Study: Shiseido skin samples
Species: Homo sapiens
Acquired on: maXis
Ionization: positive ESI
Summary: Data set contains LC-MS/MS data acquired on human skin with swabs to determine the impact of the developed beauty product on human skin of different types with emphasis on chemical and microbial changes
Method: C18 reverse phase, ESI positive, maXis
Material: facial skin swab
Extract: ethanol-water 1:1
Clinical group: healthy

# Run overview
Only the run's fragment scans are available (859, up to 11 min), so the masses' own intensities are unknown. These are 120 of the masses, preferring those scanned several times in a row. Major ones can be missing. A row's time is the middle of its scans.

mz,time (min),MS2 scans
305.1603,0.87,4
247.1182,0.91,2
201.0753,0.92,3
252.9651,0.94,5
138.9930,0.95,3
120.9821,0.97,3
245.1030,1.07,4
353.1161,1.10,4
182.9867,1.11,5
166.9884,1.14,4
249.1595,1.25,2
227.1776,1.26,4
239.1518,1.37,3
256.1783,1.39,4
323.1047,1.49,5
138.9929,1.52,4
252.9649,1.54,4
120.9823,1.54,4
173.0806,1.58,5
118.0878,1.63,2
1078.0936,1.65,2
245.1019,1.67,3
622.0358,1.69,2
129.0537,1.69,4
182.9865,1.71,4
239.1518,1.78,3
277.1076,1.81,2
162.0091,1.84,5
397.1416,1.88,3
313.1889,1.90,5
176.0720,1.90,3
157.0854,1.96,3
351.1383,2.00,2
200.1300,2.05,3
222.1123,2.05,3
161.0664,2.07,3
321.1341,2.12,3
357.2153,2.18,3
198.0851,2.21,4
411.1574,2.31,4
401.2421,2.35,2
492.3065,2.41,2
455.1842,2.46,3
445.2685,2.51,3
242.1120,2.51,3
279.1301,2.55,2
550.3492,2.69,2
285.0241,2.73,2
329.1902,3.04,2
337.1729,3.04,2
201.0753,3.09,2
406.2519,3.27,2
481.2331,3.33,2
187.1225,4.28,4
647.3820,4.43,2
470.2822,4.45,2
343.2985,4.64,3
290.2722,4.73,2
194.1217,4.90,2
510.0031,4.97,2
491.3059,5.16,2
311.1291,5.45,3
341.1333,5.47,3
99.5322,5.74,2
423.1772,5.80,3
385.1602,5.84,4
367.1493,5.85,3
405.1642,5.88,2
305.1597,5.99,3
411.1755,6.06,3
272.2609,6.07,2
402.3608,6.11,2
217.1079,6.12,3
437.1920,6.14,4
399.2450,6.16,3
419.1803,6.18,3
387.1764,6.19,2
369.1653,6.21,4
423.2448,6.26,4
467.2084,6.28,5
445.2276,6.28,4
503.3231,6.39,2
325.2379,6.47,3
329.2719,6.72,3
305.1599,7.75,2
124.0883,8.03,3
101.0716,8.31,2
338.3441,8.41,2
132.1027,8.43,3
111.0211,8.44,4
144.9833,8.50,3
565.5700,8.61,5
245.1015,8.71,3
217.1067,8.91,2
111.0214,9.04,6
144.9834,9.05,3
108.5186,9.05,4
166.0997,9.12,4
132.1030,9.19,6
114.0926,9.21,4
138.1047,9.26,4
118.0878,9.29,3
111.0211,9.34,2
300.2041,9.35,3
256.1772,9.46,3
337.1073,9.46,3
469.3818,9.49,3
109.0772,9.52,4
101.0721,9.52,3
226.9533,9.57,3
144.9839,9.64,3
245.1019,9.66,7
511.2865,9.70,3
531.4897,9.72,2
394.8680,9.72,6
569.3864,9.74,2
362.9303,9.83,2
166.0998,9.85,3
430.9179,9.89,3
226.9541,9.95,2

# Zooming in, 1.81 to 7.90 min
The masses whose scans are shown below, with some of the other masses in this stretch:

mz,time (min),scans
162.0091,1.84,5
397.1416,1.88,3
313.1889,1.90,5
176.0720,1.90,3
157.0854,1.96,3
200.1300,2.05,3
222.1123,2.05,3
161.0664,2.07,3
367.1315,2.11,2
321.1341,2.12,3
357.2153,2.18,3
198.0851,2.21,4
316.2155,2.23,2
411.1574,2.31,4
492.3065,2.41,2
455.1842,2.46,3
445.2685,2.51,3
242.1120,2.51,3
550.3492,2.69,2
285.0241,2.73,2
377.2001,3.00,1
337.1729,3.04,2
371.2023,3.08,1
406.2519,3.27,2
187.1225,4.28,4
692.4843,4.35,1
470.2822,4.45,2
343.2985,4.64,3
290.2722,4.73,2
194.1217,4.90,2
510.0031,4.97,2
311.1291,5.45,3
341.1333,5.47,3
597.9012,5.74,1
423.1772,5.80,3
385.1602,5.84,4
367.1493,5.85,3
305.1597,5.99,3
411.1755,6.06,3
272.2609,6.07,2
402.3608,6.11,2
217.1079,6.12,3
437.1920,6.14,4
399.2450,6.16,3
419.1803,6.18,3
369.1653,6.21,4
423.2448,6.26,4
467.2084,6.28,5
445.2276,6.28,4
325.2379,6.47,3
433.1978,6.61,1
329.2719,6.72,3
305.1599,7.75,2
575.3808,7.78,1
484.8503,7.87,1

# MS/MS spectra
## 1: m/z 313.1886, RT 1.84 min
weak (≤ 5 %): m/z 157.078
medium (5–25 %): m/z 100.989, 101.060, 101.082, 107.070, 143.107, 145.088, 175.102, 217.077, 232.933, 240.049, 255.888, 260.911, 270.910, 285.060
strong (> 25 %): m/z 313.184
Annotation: The ion is C13H29O8+. A better scan would help confirm this.

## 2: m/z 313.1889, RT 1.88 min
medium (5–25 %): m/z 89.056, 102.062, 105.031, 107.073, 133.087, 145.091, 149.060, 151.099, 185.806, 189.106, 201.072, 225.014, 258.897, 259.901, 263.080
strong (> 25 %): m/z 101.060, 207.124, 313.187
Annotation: The ion is C13H29O8+. A better scan would help confirm this.

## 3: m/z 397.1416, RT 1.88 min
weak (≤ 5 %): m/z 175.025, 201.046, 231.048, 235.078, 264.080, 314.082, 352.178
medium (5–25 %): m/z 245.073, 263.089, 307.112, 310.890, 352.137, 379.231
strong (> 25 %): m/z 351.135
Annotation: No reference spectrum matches. Candidate ion formulas, none certain: C18H25N2O6S+, score 0.26. Precursor loses CH2O2 to 351.135.

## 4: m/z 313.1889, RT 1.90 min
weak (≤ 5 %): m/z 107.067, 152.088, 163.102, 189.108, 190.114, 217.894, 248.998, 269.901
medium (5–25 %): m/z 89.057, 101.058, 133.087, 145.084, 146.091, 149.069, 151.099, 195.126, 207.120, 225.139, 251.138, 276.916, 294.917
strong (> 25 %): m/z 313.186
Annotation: Tentative composition C13H29O8+. A better scan would help confirm this.

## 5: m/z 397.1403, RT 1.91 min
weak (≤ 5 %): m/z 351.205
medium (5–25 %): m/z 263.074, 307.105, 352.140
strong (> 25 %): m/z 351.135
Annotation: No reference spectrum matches. Candidate ion formulas, none certain: C21H21N2O6+, score 0.76. Top candidate: [M+H]+ of C21H20N2O6. Precursor loses CH2O2 to 351.135.

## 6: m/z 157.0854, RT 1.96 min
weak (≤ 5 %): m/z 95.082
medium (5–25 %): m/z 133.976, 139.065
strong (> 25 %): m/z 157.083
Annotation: Tentative composition C6H14NaO3+. A better scan would help confirm this.

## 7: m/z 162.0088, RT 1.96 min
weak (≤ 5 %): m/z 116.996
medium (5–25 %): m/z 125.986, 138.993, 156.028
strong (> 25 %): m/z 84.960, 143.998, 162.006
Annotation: Reads as inorganic or metal-containing ion. A better scan would help confirm this. Confidence 0.78.

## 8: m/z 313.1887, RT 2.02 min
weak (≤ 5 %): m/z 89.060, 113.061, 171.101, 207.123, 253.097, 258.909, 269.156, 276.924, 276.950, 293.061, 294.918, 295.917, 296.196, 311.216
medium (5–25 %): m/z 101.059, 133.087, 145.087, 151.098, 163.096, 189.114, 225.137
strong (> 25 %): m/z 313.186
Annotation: C13H29O8+; most likely C13H28O8 as [M+H]+. No structure assigned. Confidence 0.91. Class: Glycerolipids. A better scan would help confirm this.
Candidates for C13H28O8 [M+H]+, with the chance of each:
OCCOCCOCCOCC(O)COCCOCCO (in silico): 9%
pentaerythritol ethoxylate (3/4 EO/OH), OCCOCC(COCCO)(COCCO)COCCO: 5%
OCCOCCOCCOCCOCC(O)COCCO (in silico): 3%
not listed: 83%
Fragment ions:
m/z 89.060 C4H9O2+
m/z 101.059 C5H9O2+
m/z 113.061 C6H9O2+
m/z 133.087 C6H13O3+
m/z 145.087 C7H13O3+
m/z 151.098 C6H15O4+
m/z 163.096 C7H15O4+
m/z 171.101 C9H15O3+
m/z 207.123 C9H19O5+
m/z 313.186 precursor

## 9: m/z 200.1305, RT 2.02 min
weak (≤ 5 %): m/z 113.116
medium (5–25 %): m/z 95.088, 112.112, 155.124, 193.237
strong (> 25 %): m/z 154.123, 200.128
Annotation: C10H18NO3+; most likely C10H17NO3 as [M+H]+. No structure assigned. A better scan would help confirm this. Confidence 0.91.
Candidates for C10H17NO3 [M+H]+, with the chance of each:
4-(acetamidomethyl)cyclohexane-1-carboxylic acid, CC(=O)NCC1CCC(C(=O)O)CC1: 25%
1-acetamido-4-methylcyclohexane-1-carboxylic acid, CC(=O)NC1(C(=O)O)CCC(C)CC1: 6%
2-acetamido-2-cyclohexylacetic acid, CC(=O)NC(C(=O)O)C1CCCCC1: 5%
not listed: 64%
Fragment ions:
m/z 112.112 C7H14N+
m/z 154.123 C9H16NO+
m/z 200.128 precursor

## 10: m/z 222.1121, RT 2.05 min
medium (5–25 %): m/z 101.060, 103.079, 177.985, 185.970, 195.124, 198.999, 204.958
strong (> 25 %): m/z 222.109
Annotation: Appears at about the same time as scan 9, and the two masses fit one molecule, C10H17NO3, as [M+H]+ there and [M+Na]+ here. That would make the ion C10H17NNaO3+.

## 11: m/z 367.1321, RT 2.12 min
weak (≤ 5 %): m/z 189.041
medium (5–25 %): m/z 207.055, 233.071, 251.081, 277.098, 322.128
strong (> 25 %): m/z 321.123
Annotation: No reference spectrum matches. Candidate ion formulas, none certain: C20H19N2O5+, score 0.33.

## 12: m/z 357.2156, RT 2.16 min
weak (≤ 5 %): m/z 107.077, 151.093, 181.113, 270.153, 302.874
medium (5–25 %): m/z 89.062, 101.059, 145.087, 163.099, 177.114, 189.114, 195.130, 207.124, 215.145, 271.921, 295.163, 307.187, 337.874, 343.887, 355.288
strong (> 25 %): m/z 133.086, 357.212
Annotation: Tentative composition C15H33O9+. A better scan would help confirm this.

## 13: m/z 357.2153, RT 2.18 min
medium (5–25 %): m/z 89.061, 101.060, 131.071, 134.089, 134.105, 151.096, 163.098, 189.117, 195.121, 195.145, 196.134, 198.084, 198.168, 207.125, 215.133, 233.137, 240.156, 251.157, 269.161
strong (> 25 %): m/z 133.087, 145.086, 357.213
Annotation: Tentative composition C15H33O9+. Confidence 0.58.
Candidates for C15H32O9 [M+H]+, with the chance of each:
1,3-bis[2-[2-(2-hydroxyethoxy)ethoxy]ethoxy]propan-2-ol, OCCOCCOCCOCC(O)COCCOCCOCCO: 19%
OCCOCCOCC(COCCOCCO)OCCOCCO: 10%
OCCOCCOCCOCCOCCOCCOCC(O)CO: 5%
not listed: 66%
Fragment ions:
m/z 89.061 C4H9O2+
m/z 101.060 C5H9O2+
m/z 131.071 C6H11O3+
m/z 133.087 C6H13O3+
m/z 145.086 C7H13O3+
m/z 151.096 C6H15O4+
m/z 163.098 C7H15O4+
m/z 195.121 C8H19O5+
m/z 207.125 C9H19O5+
m/z 269.161 C11H25O7+
m/z 357.213 precursor

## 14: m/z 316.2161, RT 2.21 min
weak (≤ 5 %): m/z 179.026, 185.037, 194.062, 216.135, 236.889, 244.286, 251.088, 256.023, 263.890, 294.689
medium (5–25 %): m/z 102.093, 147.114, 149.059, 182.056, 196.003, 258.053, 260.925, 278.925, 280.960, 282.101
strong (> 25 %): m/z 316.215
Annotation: Tentative composition C16H30NO5+. A better scan would help confirm this.

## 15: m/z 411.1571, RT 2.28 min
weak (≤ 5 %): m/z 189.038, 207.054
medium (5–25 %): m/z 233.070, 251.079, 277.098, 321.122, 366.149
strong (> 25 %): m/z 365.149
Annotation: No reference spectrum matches. Candidate ion formulas, none certain: C22H23N2O6+, score 0.62; C19H27N2O6S+, score 0.16. Top candidate: [M+H]+ of C22H22N2O6. If C22H23N2O6+: peaks explained: 365.149 C21H21N2O4+, 321.122 C19H17N2O3+, 277.098 C17H13N2O2+, 233.070 C15H9N2O+, 207.054 C13H7N2O+, 189.038 C7H9O6+. Precursor loses CH2O2 to 365.149.

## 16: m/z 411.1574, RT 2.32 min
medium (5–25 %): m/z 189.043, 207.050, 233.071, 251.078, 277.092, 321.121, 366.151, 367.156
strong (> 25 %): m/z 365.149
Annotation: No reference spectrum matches. Candidate ion formulas, none certain: C22H23N2O6+, score 0.54; C19H27N2O6S+, score 0.17. Top candidate: [M+H]+ of C22H22N2O6. If C22H23N2O6+: fragments: 365.149 C21H21N2O4+, 233.071 C15H9N2O+. Precursor loses CH2O2 to 365.149.

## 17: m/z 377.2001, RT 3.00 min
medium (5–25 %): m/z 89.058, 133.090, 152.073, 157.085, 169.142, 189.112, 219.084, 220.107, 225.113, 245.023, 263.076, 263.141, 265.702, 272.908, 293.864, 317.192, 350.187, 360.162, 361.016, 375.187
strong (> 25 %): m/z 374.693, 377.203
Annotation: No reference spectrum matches. No formula scored well. Precursor loses HCN to 350.187. Small ions: 89.058 C4H9O2+.

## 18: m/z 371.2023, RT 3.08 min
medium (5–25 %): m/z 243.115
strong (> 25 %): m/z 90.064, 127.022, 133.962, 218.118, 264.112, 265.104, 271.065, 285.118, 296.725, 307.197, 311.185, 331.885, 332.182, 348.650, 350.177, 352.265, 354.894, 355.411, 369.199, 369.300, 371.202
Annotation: Tentative composition C19H31O7+. A better scan would help confirm this. Much of the strong signal is not assigned to this ion.

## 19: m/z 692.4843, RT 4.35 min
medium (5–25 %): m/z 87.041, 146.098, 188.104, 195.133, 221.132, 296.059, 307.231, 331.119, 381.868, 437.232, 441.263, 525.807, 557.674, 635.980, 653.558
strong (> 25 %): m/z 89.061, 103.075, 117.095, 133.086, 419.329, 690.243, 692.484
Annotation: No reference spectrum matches. Candidate ion formulas, none certain: C36H71NO9P+, score 0.14. Small ions: 89.061 C4H9O2+.

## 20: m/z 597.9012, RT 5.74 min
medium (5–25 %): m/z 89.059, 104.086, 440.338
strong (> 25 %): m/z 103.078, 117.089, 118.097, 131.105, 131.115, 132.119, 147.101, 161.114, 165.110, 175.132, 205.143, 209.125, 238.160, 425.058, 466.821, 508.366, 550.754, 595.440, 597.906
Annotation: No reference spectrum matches. No formula scored well. Small ions: 118.097 C4H12N3O+, 89.059 C4H9O2+.

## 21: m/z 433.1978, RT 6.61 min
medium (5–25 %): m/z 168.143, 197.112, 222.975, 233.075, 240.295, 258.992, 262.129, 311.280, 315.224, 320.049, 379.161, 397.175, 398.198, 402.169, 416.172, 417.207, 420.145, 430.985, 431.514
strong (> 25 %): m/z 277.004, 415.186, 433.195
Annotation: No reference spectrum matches. No formula scored well. Precursor loses NH3 to 416.172, H2O to 415.186, 2 H2O to 397.175.

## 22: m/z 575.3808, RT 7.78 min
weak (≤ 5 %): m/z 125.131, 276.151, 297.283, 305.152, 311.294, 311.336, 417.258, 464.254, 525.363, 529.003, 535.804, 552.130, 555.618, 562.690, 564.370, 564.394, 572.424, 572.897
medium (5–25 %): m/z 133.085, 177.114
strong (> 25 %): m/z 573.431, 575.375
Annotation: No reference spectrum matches. No formula scored well. Small ions: 125.131 C9H17+.

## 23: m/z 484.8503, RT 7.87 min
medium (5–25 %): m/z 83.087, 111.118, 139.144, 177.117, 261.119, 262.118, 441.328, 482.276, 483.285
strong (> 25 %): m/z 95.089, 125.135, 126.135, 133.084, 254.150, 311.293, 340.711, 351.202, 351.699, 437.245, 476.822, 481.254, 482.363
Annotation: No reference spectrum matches. No formula scored well. Small ions: 111.118 C8H15+, 83.087 C6H11+.

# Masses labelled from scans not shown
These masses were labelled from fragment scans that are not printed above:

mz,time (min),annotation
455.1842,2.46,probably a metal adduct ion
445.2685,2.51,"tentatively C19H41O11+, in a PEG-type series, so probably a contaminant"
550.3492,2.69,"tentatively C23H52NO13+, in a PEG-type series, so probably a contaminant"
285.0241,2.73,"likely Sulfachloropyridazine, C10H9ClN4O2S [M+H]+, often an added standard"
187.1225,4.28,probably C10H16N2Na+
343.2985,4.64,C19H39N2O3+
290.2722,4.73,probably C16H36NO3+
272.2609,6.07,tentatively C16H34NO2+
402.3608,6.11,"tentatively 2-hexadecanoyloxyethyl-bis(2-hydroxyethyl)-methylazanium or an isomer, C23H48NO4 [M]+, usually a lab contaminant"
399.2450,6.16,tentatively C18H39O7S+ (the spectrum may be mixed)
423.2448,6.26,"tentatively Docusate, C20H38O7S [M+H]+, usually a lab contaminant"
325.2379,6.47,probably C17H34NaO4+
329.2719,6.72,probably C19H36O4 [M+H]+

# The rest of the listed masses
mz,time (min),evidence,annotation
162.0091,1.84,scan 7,probably an inorganic or metal-containing ion
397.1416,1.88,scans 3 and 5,unlabelled
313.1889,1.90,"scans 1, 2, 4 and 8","probably C13H28O8 [M+H]+, in a PEG-type series, so probably a contaminant"
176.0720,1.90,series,"likely a PEG-type polymer or detergent, in a series 44.026 Da apart in neutral mass"
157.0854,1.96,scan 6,tentatively C6H14NaO3+
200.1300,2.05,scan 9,probably C10H17NO3 [M+H]+
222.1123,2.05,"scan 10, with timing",probably [M+Na]+ of the molecule that gives 200.1300 (C10H17NO3)
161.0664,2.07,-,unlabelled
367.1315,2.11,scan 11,unlabelled
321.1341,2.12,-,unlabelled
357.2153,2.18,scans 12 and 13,"tentatively C15H33O9+, in a PEG-type series, so probably a contaminant"
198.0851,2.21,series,"likely a PEG-type polymer or detergent, in a series 44.026 Da apart in neutral mass"
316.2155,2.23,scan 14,tentatively C16H30NO5+
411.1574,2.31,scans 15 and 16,unlabelled
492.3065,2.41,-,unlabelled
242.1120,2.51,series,"likely a PEG-type polymer or detergent, in a series 44.026 Da apart in neutral mass"
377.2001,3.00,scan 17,unlabelled
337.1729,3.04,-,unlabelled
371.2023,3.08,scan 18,tentatively C19H31O7+ (the spectrum may be mixed)
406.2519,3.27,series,"likely a PEG-type polymer or detergent, in a series 44.026 Da apart in neutral mass"
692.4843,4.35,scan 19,unlabelled
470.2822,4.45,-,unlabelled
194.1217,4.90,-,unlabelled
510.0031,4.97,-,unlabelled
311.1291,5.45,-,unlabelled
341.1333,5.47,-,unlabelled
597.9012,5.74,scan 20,unlabelled
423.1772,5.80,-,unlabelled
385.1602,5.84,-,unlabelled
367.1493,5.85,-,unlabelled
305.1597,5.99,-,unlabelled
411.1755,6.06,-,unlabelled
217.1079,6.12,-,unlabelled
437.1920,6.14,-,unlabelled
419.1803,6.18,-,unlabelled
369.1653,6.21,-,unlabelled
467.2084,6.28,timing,"probably [M+2Na-H]+ of the molecule that gives 423.2448 (tentatively Docusate), usually a lab contaminant"
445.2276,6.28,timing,"probably [M+Na]+ of the molecule that gives 423.2448 (tentatively Docusate), usually a lab contaminant"
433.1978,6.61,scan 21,unlabelled
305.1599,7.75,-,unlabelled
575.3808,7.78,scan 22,unlabelled
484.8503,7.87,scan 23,unlabelled

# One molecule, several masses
- At 2.05 min, 2 masses probably come from one molecule, C10H17NO3: 200.1300 [M+H]+ and 222.1123 [M+Na]+.
- At 6.26 min, 3 masses probably come from one molecule, tentatively Docusate (C20H38O7S), usually a lab contaminant: 423.2448 [M+H]+, 445.2276 [M+Na]+ and 467.2084 [M+2Na-H]+.